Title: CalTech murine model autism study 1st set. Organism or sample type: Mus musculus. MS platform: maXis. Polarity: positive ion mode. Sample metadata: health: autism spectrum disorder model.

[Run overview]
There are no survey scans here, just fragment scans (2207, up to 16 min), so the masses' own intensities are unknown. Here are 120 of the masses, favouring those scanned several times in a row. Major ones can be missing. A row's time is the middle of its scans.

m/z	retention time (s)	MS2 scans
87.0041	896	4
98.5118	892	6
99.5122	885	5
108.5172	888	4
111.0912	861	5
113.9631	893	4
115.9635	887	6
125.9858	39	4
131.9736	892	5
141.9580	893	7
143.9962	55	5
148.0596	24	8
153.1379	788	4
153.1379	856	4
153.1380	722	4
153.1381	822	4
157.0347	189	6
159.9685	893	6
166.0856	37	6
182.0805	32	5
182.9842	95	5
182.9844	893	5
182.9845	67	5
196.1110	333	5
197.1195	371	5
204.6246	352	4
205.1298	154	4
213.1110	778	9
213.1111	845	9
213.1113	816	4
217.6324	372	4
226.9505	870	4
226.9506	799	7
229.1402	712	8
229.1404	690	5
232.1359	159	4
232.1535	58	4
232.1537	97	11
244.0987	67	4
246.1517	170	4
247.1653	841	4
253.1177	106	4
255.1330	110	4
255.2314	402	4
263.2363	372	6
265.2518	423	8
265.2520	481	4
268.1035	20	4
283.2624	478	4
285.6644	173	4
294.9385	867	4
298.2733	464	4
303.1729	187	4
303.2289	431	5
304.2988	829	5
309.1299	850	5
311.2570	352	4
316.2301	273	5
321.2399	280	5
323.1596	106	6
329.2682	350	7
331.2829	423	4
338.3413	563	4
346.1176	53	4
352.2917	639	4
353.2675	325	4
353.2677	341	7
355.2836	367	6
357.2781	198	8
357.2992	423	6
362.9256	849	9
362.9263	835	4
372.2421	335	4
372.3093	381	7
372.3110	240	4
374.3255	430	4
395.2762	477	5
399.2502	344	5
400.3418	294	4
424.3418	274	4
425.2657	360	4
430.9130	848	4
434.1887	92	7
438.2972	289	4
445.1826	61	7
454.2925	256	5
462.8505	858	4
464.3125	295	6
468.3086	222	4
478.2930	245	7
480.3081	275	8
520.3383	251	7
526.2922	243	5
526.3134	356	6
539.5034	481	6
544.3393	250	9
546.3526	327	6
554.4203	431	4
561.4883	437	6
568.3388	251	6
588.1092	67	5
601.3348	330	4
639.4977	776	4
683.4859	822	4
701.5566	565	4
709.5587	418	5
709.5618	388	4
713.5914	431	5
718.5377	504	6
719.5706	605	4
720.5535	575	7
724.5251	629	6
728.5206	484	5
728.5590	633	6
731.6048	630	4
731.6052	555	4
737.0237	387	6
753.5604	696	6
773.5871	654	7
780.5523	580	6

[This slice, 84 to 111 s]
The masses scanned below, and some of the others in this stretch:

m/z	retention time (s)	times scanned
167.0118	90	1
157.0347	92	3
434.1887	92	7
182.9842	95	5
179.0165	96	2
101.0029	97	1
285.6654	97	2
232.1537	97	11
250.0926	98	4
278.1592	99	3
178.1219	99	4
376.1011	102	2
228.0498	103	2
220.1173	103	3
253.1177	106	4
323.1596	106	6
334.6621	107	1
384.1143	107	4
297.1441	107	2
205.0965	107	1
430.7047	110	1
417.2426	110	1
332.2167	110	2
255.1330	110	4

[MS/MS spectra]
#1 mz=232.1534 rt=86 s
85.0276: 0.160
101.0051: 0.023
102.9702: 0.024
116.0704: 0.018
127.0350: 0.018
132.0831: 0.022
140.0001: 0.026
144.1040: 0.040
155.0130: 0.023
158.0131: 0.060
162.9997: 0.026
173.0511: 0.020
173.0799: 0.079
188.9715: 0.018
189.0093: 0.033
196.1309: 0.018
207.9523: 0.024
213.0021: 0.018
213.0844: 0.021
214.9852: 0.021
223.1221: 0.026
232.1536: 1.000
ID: Ion formula C11H22NO4+; adduct and structure open.

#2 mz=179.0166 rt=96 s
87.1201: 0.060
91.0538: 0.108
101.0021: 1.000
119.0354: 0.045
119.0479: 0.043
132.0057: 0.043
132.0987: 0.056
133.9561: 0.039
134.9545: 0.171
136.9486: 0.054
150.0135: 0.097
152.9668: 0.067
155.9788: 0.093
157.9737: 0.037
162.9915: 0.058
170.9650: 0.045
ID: Best ion formula, uncertain: C4H12NaO2S2+. This scan alone may not settle the call.
Annotated peaks:
  134.9545: CH4NaO2S2+ (C3H8 lost)
  101.0021: C2H6NaOS+ (C2H6OS lost)

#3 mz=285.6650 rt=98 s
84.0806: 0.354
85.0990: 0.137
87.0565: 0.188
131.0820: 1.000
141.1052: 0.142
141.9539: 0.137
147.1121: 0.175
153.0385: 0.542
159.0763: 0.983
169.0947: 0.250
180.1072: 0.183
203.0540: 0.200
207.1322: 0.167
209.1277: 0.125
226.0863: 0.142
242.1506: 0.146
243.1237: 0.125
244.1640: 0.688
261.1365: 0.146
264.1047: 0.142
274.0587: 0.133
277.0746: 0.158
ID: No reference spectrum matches. No confident formula. Small ions: 84.0806 C5H10N+. Commonly read as 84.0806 (lysine or pipecolate immonium), though other structures fit.

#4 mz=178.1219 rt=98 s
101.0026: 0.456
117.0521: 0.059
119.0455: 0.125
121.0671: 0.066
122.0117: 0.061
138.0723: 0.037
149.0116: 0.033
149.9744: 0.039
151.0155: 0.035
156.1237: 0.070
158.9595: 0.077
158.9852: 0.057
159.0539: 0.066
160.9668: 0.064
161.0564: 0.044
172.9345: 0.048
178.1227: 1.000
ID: Best ion formula, uncertain: C11H16NO+. This scan alone may not settle the call.

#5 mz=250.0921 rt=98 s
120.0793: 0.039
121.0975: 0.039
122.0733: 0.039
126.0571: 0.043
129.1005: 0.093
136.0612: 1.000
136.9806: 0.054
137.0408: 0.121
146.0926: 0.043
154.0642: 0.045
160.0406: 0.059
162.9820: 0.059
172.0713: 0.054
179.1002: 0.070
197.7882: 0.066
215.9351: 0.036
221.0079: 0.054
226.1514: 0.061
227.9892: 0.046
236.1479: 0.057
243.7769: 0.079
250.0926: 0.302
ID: Likely formula C10H11N5O3 ([M+H]+, ion C10H12N5O3+). This scan alone may not settle the call.
Annotated peaks:
  250.0926: precursor
  172.0713: C6H10N3O3+ (C4H2N2 lost)
  136.0612: C5H6N5+ (C5H6O3 lost)
Chance of each structure for C10H11N5O3 [M+H]+:
  Nc1ncnc2c1ncn2C1OC(CO)C=C1O 0.08
  Nc1ncnc2c1ncn2C1C=C(O)C(CO)O1 (in silico) 0.05
  Nc1ncnc2c1ncn2C1OC(CO)C2OC21 0.03
  something else 0.84

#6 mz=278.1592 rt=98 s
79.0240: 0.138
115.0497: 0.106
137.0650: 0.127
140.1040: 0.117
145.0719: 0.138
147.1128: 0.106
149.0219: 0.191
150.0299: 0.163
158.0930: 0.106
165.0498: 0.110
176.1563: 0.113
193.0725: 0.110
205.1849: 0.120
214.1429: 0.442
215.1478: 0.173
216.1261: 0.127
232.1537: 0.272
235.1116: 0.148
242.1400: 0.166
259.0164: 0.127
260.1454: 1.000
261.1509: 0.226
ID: Best ion formula, uncertain: C12H24NO6+.

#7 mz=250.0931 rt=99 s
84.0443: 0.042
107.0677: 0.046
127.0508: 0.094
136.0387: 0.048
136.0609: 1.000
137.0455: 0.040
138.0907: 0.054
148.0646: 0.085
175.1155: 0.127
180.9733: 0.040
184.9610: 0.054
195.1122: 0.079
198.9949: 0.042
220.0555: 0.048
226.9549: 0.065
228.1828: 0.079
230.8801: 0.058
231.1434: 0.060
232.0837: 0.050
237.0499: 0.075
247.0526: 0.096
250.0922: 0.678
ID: Best ion formula, uncertain: C10H12N5O3+.
Annotated peaks:
  250.0922: precursor
  138.0907: C8H12NO+ (C2N4O2 lost)
  137.0455: C5H5N4O+ (C5H7NO2 lost)
  136.0609: C5H6N5+ (C5H6O3 lost)
  136.0387: C7H6NO2+ (C3H6N4O lost)
  127.0508: C5H7N2O2+ (C5H5N3O lost)
  84.0443: C4H6NO+ (C6H6N4O2 lost)

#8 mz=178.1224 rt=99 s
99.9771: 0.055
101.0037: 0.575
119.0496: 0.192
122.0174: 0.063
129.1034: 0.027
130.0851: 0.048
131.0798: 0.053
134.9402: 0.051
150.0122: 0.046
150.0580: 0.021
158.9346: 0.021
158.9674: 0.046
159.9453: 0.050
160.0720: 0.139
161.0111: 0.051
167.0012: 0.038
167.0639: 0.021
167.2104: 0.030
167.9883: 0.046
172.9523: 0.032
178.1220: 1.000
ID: Best ion formula, uncertain: C11H16NO+.

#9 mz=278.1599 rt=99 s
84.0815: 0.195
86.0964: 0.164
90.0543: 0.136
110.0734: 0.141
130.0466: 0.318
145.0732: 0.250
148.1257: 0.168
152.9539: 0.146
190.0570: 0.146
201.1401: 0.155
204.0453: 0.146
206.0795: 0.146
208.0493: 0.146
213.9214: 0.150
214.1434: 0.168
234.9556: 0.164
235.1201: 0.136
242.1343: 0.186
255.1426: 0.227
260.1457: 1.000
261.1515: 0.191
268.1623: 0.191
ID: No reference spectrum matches. No confident formula. Losses from the precursor: CH2O2 + H2O to 214.1434. Small ions: 90.0543 C3H8NO2+, 86.0964 C5H12N+, 84.0815 C5H10N+. Commonly read as 86.0964 (leucine or isoleucine immonium), 84.0815 (lysine or pipecolate immonium), though other structures fit.

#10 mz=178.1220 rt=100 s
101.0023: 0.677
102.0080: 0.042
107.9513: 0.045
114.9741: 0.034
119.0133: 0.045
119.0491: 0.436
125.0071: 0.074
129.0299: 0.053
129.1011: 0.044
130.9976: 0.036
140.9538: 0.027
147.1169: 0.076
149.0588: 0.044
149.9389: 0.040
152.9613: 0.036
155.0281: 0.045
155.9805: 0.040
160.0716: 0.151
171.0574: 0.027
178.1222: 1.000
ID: Best ion formula, uncertain: C11H16NO+.

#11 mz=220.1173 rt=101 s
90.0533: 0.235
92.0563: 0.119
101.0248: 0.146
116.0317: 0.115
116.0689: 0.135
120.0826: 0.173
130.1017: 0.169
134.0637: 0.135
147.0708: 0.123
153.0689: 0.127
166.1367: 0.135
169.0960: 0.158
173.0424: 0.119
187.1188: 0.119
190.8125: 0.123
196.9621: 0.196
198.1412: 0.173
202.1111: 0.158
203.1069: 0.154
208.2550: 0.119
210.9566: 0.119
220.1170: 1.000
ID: Best ion formula, uncertain: C9H18NO5+. Much of the strong signal is not assigned to this ion.

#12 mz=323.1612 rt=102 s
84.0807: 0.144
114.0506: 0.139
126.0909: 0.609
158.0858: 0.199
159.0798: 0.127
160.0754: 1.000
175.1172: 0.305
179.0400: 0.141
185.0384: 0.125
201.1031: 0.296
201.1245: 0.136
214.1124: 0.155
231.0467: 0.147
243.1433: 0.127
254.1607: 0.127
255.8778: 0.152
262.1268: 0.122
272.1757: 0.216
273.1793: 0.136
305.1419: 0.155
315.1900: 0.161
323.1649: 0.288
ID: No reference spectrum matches. No confident formula. Small ions: 84.0807 C5H10N+.

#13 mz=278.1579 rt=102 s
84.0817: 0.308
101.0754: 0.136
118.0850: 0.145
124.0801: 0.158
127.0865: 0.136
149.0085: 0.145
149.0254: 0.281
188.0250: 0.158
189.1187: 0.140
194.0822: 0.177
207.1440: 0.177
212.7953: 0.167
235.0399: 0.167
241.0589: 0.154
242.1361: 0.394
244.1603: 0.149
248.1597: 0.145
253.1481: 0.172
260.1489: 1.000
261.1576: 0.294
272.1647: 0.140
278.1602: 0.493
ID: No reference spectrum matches. No confident formula. Losses from the precursor: 2 H2O to 242.1361. Small ions: 127.0865 C6H11N2O+, 118.0850 C5H12NO2+.

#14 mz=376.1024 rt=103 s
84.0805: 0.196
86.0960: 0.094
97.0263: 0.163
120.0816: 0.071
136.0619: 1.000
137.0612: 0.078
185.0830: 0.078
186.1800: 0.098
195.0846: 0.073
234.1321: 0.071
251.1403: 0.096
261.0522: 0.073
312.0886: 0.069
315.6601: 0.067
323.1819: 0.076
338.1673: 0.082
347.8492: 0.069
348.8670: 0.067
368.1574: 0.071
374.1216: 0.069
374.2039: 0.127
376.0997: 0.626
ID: Likely formula C12H18N5O7P ([M+H]+, ion C12H19N5O7P+). This scan alone may not settle the call.
Annotated peaks:
  376.0997: precursor
  97.0263: C3H3N3O+•
  86.0960: C5H12N+
  84.0805: C5H10N+
Chance of each structure for C12H18N5O7P [M+H]+:
  CCOP(=O)(O)OCC1OC(n2cnc3c(N)ncnc32)C(O)C1O 0.21
  something else 0.79

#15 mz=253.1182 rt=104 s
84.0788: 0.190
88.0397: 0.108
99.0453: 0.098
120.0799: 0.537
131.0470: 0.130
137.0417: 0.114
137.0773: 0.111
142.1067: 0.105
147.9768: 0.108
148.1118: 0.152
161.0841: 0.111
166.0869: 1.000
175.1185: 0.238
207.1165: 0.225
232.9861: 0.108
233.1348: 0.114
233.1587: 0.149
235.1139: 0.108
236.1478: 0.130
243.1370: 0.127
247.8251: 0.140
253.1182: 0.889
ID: Ion formula C12H17N2O4+; adduct and structure open. This scan alone may not settle the call.

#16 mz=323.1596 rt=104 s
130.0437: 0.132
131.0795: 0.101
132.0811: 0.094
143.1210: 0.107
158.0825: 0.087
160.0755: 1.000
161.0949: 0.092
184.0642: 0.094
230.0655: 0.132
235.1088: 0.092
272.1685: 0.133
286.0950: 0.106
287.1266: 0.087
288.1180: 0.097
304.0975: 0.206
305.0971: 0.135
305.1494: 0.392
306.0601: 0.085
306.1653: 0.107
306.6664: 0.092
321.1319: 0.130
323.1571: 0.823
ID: Best ion formula, uncertain: C16H23N2O5+.
Annotated peaks:
  323.1571: precursor
  305.1494: C16H21N2O4+ (H2O lost)
  161.0949: C11H13O+ (C5H10N2O4 lost)
  160.0755: C10H10NO+ (C6H13NO4 lost)
  132.0811: C9H10N+ (C7H13NO5 lost)

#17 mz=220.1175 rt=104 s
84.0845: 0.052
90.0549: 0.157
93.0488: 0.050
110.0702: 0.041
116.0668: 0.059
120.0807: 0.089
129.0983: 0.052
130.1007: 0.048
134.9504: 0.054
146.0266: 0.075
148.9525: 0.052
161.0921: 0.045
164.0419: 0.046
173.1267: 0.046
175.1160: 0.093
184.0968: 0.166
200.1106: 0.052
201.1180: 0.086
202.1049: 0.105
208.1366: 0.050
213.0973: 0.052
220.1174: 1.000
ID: Likely formula C9H17NO5 ([M+H]+, ion C9H18NO5+).

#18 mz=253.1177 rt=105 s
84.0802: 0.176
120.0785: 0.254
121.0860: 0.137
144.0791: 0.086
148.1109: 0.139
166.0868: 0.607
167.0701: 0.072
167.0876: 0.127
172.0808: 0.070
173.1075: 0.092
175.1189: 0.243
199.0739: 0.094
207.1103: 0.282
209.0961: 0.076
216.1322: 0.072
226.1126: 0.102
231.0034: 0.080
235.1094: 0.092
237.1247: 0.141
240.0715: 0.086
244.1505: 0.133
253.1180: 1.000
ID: Likely formula C12H16N2O4 ([M+H]+, ion C12H17N2O4+).

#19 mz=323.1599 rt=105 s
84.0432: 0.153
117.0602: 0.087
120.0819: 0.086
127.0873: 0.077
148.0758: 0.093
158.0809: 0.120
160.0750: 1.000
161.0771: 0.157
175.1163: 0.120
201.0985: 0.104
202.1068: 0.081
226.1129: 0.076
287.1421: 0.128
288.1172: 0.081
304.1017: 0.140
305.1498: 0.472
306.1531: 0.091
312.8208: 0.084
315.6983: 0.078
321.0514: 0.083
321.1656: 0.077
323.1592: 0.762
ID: Best ion formula, uncertain: C16H23N2O5+.
Annotated peaks:
  323.1592: precursor
  305.1498: C16H21N2O4+ (H2O lost)
  202.1068: C9H16NO4+ (C7H7NO lost)
  160.0750: C10H10NO+ (C6H13NO4 lost)
  158.0809: C7H12NO3+ (C9H11NO2 lost)
  148.0758: C9H10NO+ (C7H13NO4 lost)
  84.0432: C4H6NO+

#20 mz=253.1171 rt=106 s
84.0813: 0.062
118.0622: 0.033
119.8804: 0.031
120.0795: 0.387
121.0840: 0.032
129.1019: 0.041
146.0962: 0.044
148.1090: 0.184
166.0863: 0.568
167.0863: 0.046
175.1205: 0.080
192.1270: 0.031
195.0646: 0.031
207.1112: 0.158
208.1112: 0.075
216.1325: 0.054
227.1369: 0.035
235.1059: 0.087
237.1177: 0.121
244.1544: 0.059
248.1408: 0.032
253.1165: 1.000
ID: [M+H]+ of C12H16N2O4; a weak lead is Ser-phe, NC(CO)C(=O)NC(Cc1ccccc1)C(=O)O or something close to it.
Annotated peaks:
  253.1165: precursor
  235.1059: C12H15N2O3+ (H2O lost)
  207.1112: C11H15N2O2+ (CH2O2 lost)
  195.0646: C10H11O4+ (C2H6N2 lost)
  166.0863: C9H12NO2+ (C3H5NO2 lost)
  146.0962: C10H12N+ (C2H5NO4 lost)
  129.1019: C6H13N2O+ (C6H4O3 lost)
  120.0795: C8H10N+ (C4H7NO4 lost)
  84.0813: C5H10N+ (C7H7NO4 lost)

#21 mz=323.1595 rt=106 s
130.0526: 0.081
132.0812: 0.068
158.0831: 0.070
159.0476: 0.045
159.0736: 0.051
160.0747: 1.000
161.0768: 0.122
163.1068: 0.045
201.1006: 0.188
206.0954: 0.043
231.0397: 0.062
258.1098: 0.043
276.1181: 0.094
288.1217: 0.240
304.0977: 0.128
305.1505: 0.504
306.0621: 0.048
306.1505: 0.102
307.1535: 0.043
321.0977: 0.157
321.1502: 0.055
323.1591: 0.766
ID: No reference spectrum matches. No confident formula. Losses from the precursor: H2O + NH3 to 288.1217. Small ions: 132.0812 C9H10N+.

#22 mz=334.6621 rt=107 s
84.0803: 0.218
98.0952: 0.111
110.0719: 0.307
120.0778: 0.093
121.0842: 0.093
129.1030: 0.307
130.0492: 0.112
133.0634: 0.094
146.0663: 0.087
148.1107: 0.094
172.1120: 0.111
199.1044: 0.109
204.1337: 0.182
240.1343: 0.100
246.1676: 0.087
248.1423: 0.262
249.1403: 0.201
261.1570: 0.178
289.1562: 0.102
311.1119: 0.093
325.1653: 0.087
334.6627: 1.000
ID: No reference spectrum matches. No confident formula. Small ions: 130.0492 C5H8NO3+, 98.0952 C6H12N+, 84.0803 C5H10N+. Commonly read as 84.0803 (lysine or pipecolate immonium), though other structures fit.

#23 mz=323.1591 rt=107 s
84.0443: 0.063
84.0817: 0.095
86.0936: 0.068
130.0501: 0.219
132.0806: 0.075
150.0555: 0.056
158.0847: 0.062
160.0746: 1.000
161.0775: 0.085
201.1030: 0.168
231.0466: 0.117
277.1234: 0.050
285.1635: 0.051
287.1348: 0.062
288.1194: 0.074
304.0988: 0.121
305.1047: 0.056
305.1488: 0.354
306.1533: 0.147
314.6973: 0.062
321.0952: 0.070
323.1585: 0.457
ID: Best ion formula, uncertain: C16H23N2O5+. The call may need more than this one scan.
Annotated peaks:
  323.1585: precursor
  305.1488: C16H21N2O4+ (H2O lost)
  160.0746: C10H10NO+ (C6H13NO4 lost)
  132.0806: C9H10N+ (C7H13NO5 lost)
  130.0501: C5H8NO3+ (C11H15NO2 lost)
  84.0443: C4H6NO+

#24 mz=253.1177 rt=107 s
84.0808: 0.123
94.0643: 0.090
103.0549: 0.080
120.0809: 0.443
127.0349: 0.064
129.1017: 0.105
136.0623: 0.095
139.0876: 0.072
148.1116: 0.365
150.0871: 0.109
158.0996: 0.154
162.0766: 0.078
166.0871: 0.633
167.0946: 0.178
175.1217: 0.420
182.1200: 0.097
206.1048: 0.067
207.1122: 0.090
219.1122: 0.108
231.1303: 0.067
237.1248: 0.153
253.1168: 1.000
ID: Best ion formula, uncertain: C12H17N2O4+.
Annotated peaks:
  253.1168: precursor
  207.1122: C11H15N2O2+ (CH2O2 lost)
  206.1048: C11H14N2O2+•
  175.1217: C11H15N2+ (CH2O4 lost)
  167.0946: C9H13NO2+•
  148.1116: C10H14N+ (C2H3NO4 lost)
  136.0623: C7H8N2O+•
  129.1017: C6H13N2O+ (C6H4O3 lost)
  120.0809: C8H10N+ (C4H7NO4 lost)
  103.0549: C8H7+ (C4H10N2O4 lost)
  94.0643: C6H8N+ (C6H9NO4 lost)
  84.0808: C5H10N+ (C7H7NO4 lost)

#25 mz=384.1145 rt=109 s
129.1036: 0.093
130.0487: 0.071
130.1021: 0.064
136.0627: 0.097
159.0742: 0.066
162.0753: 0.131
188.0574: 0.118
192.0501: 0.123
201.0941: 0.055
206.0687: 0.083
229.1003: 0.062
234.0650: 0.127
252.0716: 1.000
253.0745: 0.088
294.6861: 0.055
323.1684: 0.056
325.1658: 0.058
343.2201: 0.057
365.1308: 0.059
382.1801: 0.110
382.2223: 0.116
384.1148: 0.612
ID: Tentatively S-N6-succinyladenosine, O=C(O)CC(Nc1ncnc2c1ncn2C1OC(CO)C(O)C1O)C(=O)O (C14H17N5O8, [M+H]+). Likely class: Purine nucleosides.
Annotated peaks:
  384.1148: precursor
  252.0716: C9H10N5O4+ (C5H8O4 lost)
  188.0574: C10H8N2O2+•
  162.0753: C6H12NO4+
  130.0487: C5H8NO3+
Chance of each structure for C14H17N5O8 [M+H]+:
  S-N6-succinyladenosine, O=C(O)CC(Nc1ncnc2c1ncn2C1OC(CO)C(O)C1O)C(=O)O 0.60
  something else 0.40

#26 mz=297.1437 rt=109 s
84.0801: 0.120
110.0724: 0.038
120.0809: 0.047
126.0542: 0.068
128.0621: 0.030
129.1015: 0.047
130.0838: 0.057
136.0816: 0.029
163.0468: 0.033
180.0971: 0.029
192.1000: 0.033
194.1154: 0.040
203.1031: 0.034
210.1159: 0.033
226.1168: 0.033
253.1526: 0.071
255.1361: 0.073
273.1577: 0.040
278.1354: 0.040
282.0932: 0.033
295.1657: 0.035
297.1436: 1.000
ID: Best ion formula, uncertain: C14H21N2O5+. The call may need more than this one scan.

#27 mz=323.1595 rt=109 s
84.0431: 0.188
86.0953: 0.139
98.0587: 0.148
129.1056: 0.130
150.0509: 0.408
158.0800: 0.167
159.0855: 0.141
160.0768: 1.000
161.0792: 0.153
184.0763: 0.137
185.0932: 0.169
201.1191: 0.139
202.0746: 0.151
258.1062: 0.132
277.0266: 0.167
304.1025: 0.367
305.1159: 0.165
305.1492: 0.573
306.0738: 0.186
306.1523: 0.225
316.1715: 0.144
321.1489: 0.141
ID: Best ion formula, uncertain: C16H23N2O5+.

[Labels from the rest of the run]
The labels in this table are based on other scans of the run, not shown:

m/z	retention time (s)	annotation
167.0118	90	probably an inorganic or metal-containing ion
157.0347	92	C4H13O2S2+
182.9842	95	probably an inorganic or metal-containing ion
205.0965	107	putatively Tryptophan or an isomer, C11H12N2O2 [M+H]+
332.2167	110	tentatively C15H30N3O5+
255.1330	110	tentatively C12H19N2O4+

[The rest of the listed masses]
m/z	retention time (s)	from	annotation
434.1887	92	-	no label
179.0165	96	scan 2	tentatively C4H12NaO2S2+
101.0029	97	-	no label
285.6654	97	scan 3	no label
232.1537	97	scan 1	probably C11H22NO4+
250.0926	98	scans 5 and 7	probably C10H11N5O3 [M+H]+
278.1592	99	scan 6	tentatively C12H24NO6+
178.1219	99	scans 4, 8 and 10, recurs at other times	tentatively C11H16NO+ (perhaps background, or a peak's tail)
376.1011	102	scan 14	probably C12H18N5O7P [M+H]+
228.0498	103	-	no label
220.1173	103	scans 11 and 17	probably C9H17NO5 [M+H]+
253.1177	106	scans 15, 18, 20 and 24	tentatively Ser-phe or an isomer, C12H16N2O4 [M+H]+
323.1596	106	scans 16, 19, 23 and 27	tentatively C16H23N2O5+
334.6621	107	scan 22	no label
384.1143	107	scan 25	tentatively S-N6-succinyladenosine, C14H17N5O8 [M+H]+
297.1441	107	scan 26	tentatively C14H21N2O5+
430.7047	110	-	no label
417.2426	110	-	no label